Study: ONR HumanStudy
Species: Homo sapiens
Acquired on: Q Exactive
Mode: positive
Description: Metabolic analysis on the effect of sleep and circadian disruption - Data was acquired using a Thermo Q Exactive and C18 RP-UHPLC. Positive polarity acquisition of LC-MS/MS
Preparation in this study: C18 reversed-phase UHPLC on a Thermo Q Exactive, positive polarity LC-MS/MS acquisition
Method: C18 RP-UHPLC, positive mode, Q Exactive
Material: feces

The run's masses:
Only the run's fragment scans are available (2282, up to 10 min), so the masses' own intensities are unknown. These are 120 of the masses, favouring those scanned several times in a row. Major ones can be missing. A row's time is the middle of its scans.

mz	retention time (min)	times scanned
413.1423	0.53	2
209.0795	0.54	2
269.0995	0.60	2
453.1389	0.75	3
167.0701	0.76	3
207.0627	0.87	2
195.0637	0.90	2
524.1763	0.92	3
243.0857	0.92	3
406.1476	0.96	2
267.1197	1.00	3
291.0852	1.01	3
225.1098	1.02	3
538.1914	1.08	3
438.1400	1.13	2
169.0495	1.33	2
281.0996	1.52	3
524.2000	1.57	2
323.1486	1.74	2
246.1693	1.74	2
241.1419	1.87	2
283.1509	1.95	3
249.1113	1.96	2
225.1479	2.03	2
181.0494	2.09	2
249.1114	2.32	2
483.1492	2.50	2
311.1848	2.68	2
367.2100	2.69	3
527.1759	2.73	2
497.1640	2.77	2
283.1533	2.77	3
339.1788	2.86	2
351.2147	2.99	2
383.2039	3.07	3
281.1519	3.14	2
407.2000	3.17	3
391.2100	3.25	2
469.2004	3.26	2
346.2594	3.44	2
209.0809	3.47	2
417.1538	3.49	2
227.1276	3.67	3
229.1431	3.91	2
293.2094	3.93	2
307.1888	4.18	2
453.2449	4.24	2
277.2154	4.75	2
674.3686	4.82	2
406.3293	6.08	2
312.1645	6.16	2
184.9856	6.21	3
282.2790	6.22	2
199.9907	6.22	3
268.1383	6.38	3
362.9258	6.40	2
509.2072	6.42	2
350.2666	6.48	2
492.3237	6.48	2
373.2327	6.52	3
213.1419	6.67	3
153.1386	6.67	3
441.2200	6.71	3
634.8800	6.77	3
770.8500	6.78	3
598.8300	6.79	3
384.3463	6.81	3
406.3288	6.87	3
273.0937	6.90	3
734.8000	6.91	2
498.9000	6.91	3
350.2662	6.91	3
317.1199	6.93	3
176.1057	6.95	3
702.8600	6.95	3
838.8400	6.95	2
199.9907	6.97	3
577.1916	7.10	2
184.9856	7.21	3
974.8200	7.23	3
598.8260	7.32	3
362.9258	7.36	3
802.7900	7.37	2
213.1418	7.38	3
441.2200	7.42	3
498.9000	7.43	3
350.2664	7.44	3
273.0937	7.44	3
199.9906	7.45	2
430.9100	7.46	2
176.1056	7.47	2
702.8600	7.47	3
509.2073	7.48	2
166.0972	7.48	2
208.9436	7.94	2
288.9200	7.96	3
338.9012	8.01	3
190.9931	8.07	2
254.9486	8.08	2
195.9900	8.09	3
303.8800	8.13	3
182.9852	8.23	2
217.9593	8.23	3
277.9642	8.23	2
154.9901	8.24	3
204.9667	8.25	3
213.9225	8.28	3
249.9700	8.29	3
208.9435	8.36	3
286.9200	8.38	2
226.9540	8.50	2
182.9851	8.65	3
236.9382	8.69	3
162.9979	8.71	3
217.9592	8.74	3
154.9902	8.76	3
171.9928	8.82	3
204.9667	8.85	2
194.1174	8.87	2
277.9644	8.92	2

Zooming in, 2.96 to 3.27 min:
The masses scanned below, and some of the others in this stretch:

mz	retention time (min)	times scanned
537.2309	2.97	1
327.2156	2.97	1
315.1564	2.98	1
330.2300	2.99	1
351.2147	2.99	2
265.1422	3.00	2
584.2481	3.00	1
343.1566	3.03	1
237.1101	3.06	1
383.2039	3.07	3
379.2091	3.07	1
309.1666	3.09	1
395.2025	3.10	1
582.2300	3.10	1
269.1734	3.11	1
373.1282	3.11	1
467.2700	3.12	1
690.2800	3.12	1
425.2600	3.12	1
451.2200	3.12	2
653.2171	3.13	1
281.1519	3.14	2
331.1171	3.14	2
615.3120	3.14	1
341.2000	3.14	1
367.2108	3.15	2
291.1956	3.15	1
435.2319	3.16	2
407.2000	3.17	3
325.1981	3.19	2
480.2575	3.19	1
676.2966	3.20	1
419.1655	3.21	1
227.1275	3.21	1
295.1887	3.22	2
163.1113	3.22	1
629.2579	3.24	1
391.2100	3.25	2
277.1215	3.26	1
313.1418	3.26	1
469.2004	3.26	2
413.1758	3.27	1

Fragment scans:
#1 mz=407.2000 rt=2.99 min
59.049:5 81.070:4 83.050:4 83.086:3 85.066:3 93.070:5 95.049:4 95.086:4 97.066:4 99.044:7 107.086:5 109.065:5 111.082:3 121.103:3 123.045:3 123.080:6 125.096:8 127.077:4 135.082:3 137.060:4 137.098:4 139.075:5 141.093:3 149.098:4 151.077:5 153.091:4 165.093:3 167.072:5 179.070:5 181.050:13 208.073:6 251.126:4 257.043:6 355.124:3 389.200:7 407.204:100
Likely formula C20H32O7 ([M+Na]+, ion C20H32NaO7+).
Peak assignments:
m/z 407.204 C20H32NaO7+ precursor
m/z 181.050 C9H9O4+
m/z 179.070 C10H11O3+
m/z 153.091 C9H13O2+
m/z 139.075 C8H11O2+
m/z 137.060 C8H9O2+
m/z 123.045 C7H7O2+
m/z 109.065 C7H9O+
m/z 107.086 C8H11+
m/z 99.044 C5H7O2+
m/z 97.066 C6H9O+
m/z 95.086 C7H11+
m/z 95.049 C6H7O+
m/z 93.070 C7H9+
m/z 85.066 C5H9O+
m/z 83.086 C6H11+
m/z 83.050 C5H7O+
m/z 81.070 C6H9+
m/z 59.049 C3H7O+

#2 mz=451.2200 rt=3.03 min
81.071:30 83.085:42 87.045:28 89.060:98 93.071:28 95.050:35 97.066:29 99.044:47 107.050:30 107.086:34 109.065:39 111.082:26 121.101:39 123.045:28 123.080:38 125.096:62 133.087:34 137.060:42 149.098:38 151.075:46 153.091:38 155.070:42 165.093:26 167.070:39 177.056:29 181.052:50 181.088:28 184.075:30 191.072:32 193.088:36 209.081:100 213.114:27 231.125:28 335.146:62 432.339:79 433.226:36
By mass alone: 123.045 C7H7O2+, 121.101 C9H13+, 111.082 C7H11O+, 107.086 C8H11+, 107.050 C7H7O+, 97.066 C6H9O+, 95.050 C6H7O+, 93.071 C7H9+, 89.060 C4H9O2+, 87.045 C4H7O2+, 83.085 C6H11+, 81.071 C6H9+.

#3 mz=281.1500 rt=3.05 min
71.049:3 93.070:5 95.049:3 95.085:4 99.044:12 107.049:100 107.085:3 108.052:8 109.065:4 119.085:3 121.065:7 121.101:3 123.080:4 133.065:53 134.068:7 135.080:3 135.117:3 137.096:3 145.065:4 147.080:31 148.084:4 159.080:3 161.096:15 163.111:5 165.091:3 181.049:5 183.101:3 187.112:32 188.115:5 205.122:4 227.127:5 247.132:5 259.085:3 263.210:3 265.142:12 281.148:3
By mass alone: 93.070 C7H9+. Ranked ion formulas (unconfirmed): C14H21N2O4+, score 0.16.

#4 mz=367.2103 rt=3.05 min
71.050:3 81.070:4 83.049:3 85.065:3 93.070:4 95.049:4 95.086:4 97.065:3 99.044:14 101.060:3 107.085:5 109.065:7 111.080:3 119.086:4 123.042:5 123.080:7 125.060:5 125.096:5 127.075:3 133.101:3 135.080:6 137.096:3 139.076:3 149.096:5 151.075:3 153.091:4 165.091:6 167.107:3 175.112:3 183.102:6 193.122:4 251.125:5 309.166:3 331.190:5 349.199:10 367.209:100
The ion is C20H31O6+. This scan alone may not settle the call.
Peak assignments:
m/z 367.209 C20H31O6+ precursor
m/z 349.199 C20H29O5+ loss of H2O
m/z 331.190 C20H27O4+ loss of 2 H2O
m/z 193.122 C12H17O2+ loss of C8H14O4
m/z 183.102 C10H15O3+ loss of C10H16O3
m/z 175.112 C12H15O+ loss of C8H16O5
m/z 167.107 C10H15O2+
m/z 165.091 C10H13O2+
m/z 153.091 C9H13O2+
m/z 151.075 C9H11O2+
m/z 149.096 C10H13O+
m/z 139.076 C8H11O2+
m/z 137.096 C9H13O+
m/z 135.080 C9H11O+
m/z 133.101 C10H13+
m/z 127.075 C7H11O2+
m/z 125.060 C7H9O2+
m/z 119.086 C9H11+
m/z 111.080 C7H11O+
m/z 109.065 C7H9O+
m/z 107.085 C8H11+
m/z 101.060 C5H9O2+
m/z 99.044 C5H7O2+
m/z 97.065 C6H9O+
m/z 95.086 C7H11+
m/z 95.049 C6H7O+
m/z 93.070 C7H9+
m/z 85.065 C5H9O+
m/z 83.049 C5H7O+
m/z 81.070 C6H9+
m/z 71.050 C4H7O+

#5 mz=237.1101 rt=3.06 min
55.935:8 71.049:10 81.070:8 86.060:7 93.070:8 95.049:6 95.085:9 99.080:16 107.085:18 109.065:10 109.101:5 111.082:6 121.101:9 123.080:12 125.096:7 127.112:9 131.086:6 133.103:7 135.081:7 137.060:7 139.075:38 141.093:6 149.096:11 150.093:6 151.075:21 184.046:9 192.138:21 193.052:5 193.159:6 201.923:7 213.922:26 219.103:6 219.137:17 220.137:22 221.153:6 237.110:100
Likely formula C11H18O4 ([M+Na]+, ion C11H18NaO4+). This ion alone may not settle the call.
Peak assignments:
m/z 237.110 C11H18NaO4+ precursor
m/z 151.075 C9H11O2+
m/z 149.096 C10H13O+
m/z 139.075 C8H11O2+ loss of C3H7NaO2
m/z 137.060 C8H9O2+
m/z 135.081 C9H11O+
m/z 131.086 C10H11+
m/z 127.112 C8H15O+ loss of C3H3NaO3
m/z 121.101 C9H13+ loss of C2H5NaO4
m/z 111.082 C7H11O+ loss of C4H7NaO3
m/z 109.101 C8H13+ loss of C3H5NaO4
m/z 109.065 C7H9O+ loss of C4H9NaO3
m/z 107.085 C8H11+ loss of C3H7NaO4
m/z 99.080 C6H11O+ loss of C5H7NaO3
m/z 95.085 C7H11+ loss of C4H7NaO4
m/z 95.049 C6H7O+ loss of C5H11NaO3
m/z 93.070 C7H9+ loss of C4H9NaO4
m/z 81.070 C6H9+ loss of C5H9NaO4
m/z 71.049 C4H7O+ loss of C7H11NaO3

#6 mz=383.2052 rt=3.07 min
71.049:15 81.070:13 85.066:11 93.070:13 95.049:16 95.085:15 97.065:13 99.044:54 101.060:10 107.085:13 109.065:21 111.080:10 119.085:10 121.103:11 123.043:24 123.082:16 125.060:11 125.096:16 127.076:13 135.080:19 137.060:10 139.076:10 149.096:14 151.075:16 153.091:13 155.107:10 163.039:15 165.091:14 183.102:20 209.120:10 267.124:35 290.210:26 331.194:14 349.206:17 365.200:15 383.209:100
By mass alone: 119.085 C9H11+, 107.085 C8H11+, 95.085 C7H11+, 93.070 C7H9+, 85.066 C5H9O+, 81.070 C6H9+. Ranked ion formulas (unconfirmed): C20H31O7+, score 0.36.

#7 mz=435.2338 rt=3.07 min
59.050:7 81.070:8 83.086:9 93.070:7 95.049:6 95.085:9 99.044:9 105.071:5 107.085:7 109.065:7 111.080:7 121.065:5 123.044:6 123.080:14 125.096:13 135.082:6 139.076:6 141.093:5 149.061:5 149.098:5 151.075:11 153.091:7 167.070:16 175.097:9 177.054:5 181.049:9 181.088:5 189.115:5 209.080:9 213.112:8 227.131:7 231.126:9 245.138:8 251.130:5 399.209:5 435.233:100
By mass alone: 107.085 C8H11+, 105.071 C8H9+, 95.085 C7H11+, 93.070 C7H9+, 83.086 C6H11+, 81.070 C6H9+, 59.050 C3H7O+. Ranked ion formulas (unconfirmed): C19H35N2O9+, score 0.49.

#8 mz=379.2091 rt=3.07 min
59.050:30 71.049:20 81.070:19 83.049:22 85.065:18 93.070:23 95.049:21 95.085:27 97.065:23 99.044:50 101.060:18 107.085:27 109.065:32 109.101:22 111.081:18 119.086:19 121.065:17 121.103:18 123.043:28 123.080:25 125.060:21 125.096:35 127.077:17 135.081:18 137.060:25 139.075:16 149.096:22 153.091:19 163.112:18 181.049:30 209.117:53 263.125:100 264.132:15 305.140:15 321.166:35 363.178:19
By mass alone: 119.086 C9H11+, 109.101 C8H13+, 107.085 C8H11+, 95.085 C7H11+, 93.070 C7H9+, 81.070 C6H9+, 59.050 C3H7O+. Ranked ion formulas (unconfirmed): C19H32NaO6+, score 0.12.

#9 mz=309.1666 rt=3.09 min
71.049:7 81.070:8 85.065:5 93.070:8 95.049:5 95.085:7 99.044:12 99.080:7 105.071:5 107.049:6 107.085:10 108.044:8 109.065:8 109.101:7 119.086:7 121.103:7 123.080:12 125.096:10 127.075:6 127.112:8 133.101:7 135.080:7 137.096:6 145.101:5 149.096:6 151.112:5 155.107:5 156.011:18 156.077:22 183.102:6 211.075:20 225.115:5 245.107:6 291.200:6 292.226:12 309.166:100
By mass alone: 145.101 C11H13+, 133.101 C10H13+, 119.086 C9H11+, 109.101 C8H13+, 107.085 C8H11+, 105.071 C8H9+, 95.085 C7H11+, 93.070 C7H9+, 81.070 C6H9+.

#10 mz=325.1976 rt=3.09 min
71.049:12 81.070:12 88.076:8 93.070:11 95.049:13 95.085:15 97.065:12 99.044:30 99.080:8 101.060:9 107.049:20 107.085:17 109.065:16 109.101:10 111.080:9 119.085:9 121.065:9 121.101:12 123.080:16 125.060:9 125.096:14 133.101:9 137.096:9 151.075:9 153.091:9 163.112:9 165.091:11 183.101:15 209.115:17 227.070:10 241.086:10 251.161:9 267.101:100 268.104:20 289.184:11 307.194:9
Tentative composition C18H29O5+. This scan alone may not settle the call.
Peak assignments:
m/z 183.101 C10H15O3+ loss of C8H14O2
m/z 165.091 C10H13O2+ loss of C8H16O3
m/z 163.112 C11H15O+ loss of C7H14O4
m/z 153.091 C9H13O2+ loss of C9H16O3
m/z 151.075 C9H11O2+ loss of C9H18O3
m/z 137.096 C9H13O+ loss of C9H16O4
m/z 133.101 C10H13+ loss of C8H16O5
m/z 125.060 C7H9O2+
m/z 121.101 C9H13+
m/z 121.065 C8H9O+
m/z 119.085 C9H11+
m/z 111.080 C7H11O+
m/z 109.101 C8H13+
m/z 109.065 C7H9O+
m/z 107.085 C8H11+
m/z 107.049 C7H7O+
m/z 101.060 C5H9O2+
m/z 99.080 C6H11O+
m/z 99.044 C5H7O2+
m/z 97.065 C6H9O+
m/z 95.085 C7H11+
m/z 95.049 C6H7O+
m/z 93.070 C7H9+
m/z 81.070 C6H9+
m/z 71.049 C4H7O+

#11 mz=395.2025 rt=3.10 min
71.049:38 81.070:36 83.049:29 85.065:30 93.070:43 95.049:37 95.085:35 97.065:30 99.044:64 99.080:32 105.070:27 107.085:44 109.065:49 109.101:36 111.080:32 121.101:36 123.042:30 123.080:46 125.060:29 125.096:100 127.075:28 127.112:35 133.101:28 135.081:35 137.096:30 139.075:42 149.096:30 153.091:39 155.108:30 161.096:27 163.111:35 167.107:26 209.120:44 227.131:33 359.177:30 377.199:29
By mass alone: 133.101 C10H13+, 121.101 C9H13+, 109.101 C8H13+, 107.085 C8H11+, 105.070 C8H9+, 95.085 C7H11+, 93.070 C7H9+, 81.070 C6H9+. Ranked ion formulas (unconfirmed): C16H31N2O9+, score 0.11. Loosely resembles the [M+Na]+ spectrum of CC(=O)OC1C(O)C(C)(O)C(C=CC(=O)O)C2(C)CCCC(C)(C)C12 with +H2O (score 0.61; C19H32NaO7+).

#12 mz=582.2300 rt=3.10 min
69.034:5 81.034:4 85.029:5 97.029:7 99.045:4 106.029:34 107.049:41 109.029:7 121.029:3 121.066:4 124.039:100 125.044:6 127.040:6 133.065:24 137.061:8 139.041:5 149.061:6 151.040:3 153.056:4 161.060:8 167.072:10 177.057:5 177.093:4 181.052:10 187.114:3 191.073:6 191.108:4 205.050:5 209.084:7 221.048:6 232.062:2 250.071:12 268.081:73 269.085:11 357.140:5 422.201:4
By mass alone: 109.029 C6H5O2+, 97.029 C5H5O2+, 85.029 C4H5O2+.

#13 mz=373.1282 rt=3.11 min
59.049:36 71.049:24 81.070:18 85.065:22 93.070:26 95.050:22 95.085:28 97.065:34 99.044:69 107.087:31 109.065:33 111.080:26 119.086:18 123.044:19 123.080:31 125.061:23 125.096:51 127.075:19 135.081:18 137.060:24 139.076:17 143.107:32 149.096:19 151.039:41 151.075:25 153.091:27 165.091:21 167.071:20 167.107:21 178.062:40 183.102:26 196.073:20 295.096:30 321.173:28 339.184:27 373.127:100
Ranked ion formulas (unconfirmed): C20H21O7+, score 0.55. Assuming C20H21O7+: assigned product ions: 295.096 C18H15O4+, 183.102 C10H15O3+, 167.107 C10H15O2+, 167.071 C9H11O3+, 165.091 C10H13O2+, 153.091 C9H13O2+, 151.075 C9H11O2+, 151.039 C8H7O3+, 149.096 C10H13O+, 143.107 C8H15O2+, 139.076 C8H11O2+, 137.060 C8H9O2+, 135.081 C9H11O+, 127.075 C7H11O2+, 123.044 C7H7O2+, 119.086 C9H11+, 111.080 C7H11O+, 109.065 C7H9O+, 107.087 C8H11+, 99.044 C5H7O2+, 97.065 C6H9O+, 95.085 C7H11+, 95.050 C6H7O+, 93.070 C7H9+, 85.065 C5H9O+, 81.070 C6H9+, 71.049 C4H7O+, 59.049 C3H7O+.

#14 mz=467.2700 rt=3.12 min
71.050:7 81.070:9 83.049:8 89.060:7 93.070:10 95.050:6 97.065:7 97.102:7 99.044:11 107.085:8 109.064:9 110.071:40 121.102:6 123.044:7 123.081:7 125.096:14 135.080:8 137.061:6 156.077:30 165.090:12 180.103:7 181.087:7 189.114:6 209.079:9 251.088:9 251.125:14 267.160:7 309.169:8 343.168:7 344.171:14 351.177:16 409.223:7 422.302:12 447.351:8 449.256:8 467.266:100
By mass alone: 121.102 C9H13+, 107.085 C8H11+, 97.102 C7H13+, 93.070 C7H9+, 89.060 C4H9O2+, 81.070 C6H9+. Ranked ion formulas (unconfirmed): C19H39N4O9+, score 0.19.

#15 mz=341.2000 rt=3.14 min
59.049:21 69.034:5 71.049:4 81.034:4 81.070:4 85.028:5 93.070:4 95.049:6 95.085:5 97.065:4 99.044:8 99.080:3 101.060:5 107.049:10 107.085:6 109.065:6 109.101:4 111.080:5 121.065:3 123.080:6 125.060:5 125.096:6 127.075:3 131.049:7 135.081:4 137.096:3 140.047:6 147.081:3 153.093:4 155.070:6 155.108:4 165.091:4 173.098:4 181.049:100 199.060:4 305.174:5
By mass alone: 107.085 C8H11+, 95.085 C7H11+, 85.028 C4H5O2+, 59.049 C3H7O+.

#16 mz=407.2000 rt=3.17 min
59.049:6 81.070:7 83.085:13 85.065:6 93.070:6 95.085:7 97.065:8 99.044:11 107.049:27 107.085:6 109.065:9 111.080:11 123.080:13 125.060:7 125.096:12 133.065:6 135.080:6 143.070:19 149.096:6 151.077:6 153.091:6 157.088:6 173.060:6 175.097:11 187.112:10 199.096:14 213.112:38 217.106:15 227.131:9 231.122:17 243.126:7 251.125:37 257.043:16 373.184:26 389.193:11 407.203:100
Tentative composition C20H32NaO7+. This scan alone may not settle the call.
Peak assignments:
m/z 407.203 C20H32NaO7+ precursor
m/z 389.193 C20H30NaO6+ loss of H2O
m/z 251.125 C12H20NaO4+ loss of C8H12O3
m/z 217.106 C10H17O5+ loss of C10H15NaO2
m/z 213.112 C11H17O4+ loss of C9H15NaO3
m/z 199.096 C10H15O4+
m/z 187.112 C13H15O+
m/z 175.097 C8H15O4+
m/z 173.060 C11H9O2+
m/z 153.091 C9H13O2+
m/z 149.096 C10H13O+
m/z 143.070 C7H11O3+
m/z 135.080 C9H11O+
m/z 133.065 C9H9O+
m/z 125.060 C7H9O2+
m/z 111.080 C7H11O+
m/z 109.065 C7H9O+
m/z 107.085 C8H11+
m/z 107.049 C7H7O+
m/z 99.044 C5H7O2+
m/z 97.065 C6H9O+
m/z 95.085 C7H11+
m/z 93.070 C7H9+
m/z 85.065 C5H9O+
m/z 83.085 C6H11+
m/z 81.070 C6H9+
m/z 59.049 C3H7O+

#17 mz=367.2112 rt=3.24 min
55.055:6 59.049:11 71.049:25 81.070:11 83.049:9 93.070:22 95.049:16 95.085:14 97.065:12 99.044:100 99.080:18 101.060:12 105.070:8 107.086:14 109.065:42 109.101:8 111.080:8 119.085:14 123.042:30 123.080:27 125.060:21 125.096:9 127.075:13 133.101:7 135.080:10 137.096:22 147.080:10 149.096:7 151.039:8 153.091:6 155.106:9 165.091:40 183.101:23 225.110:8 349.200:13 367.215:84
Precursor loses H2O to 349.200. Ranked ion formulas (unconfirmed): C20H31O6+, score 0.88; C21H27N4O2+, score 0.08. Assuming C20H31O6+: fragment formulas: 349.200 C20H29O5+, 183.101 C10H15O3+, 165.091 C10H13O2+, 155.106 C9H15O2+, 153.091 C9H13O2+, 151.039 C8H7O3+, 149.096 C10H13O+, 147.080 C10H11O+, 137.096 C9H13O+, 135.080 C9H11O+, 133.101 C10H13+, 127.075 C7H11O2+, 125.060 C7H9O2+, 119.085 C9H11+, 111.080 C7H11O+, 109.101 C8H13+, 109.065 C7H9O+, 107.086 C8H11+, 105.070 C8H9+, 101.060 C5H9O2+, 99.080 C6H11O+, 99.044 C5H7O2+, 97.065 C6H9O+, 95.085 C7H11+, 95.049 C6H7O+, 93.070 C7H9+, 83.049 C5H7O+, 81.070 C6H9+, 71.049 C4H7O+, 59.049 C3H7O+, 55.055 C4H7+.

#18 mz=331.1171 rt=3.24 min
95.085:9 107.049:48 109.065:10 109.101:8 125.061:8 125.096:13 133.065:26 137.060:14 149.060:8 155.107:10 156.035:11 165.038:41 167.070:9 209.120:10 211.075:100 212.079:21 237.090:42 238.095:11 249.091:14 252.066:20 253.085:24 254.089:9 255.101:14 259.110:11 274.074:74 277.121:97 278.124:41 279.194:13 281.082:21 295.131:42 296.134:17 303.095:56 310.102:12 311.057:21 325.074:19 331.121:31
Tentative composition C18H19O6+. May be an in-source fragment. Some main peaks are unassigned, so the spectrum may be mixed.

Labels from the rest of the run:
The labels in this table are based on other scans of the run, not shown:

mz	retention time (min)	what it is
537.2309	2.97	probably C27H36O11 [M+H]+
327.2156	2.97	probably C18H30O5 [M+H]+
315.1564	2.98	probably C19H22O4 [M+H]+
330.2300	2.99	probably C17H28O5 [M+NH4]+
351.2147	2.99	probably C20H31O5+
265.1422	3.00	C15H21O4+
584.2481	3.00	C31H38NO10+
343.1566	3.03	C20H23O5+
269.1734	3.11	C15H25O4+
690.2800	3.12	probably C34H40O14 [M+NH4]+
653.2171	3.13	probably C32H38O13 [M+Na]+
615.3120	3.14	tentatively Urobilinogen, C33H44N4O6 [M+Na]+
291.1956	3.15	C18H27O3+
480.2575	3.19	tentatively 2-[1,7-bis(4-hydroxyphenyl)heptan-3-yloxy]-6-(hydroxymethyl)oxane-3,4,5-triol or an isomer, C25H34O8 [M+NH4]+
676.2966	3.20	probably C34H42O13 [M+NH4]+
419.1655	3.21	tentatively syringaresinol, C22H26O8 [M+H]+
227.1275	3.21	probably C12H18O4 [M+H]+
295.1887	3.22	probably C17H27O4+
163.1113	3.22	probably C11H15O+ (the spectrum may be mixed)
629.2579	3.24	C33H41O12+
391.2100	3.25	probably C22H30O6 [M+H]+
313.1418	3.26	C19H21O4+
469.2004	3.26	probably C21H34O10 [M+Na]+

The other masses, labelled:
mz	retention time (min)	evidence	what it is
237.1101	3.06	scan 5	probably C11H18O4 [M+Na]+
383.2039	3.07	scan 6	unlabelled
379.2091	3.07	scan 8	unlabelled
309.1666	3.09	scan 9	unlabelled
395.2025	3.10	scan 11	unlabelled
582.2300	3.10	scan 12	unlabelled
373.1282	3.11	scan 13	unlabelled
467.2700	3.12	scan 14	unlabelled
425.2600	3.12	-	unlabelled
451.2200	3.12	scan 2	unlabelled
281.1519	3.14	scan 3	unlabelled
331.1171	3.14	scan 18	tentatively C18H19O6+ (the spectrum may be mixed)
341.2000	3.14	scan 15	unlabelled
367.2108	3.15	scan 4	probably C20H31O6+
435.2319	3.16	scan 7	unlabelled
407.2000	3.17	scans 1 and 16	probably C20H32O7 [M+Na]+
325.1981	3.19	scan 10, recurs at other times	tentatively C18H29O5+ (perhaps background, or a peak's tail)
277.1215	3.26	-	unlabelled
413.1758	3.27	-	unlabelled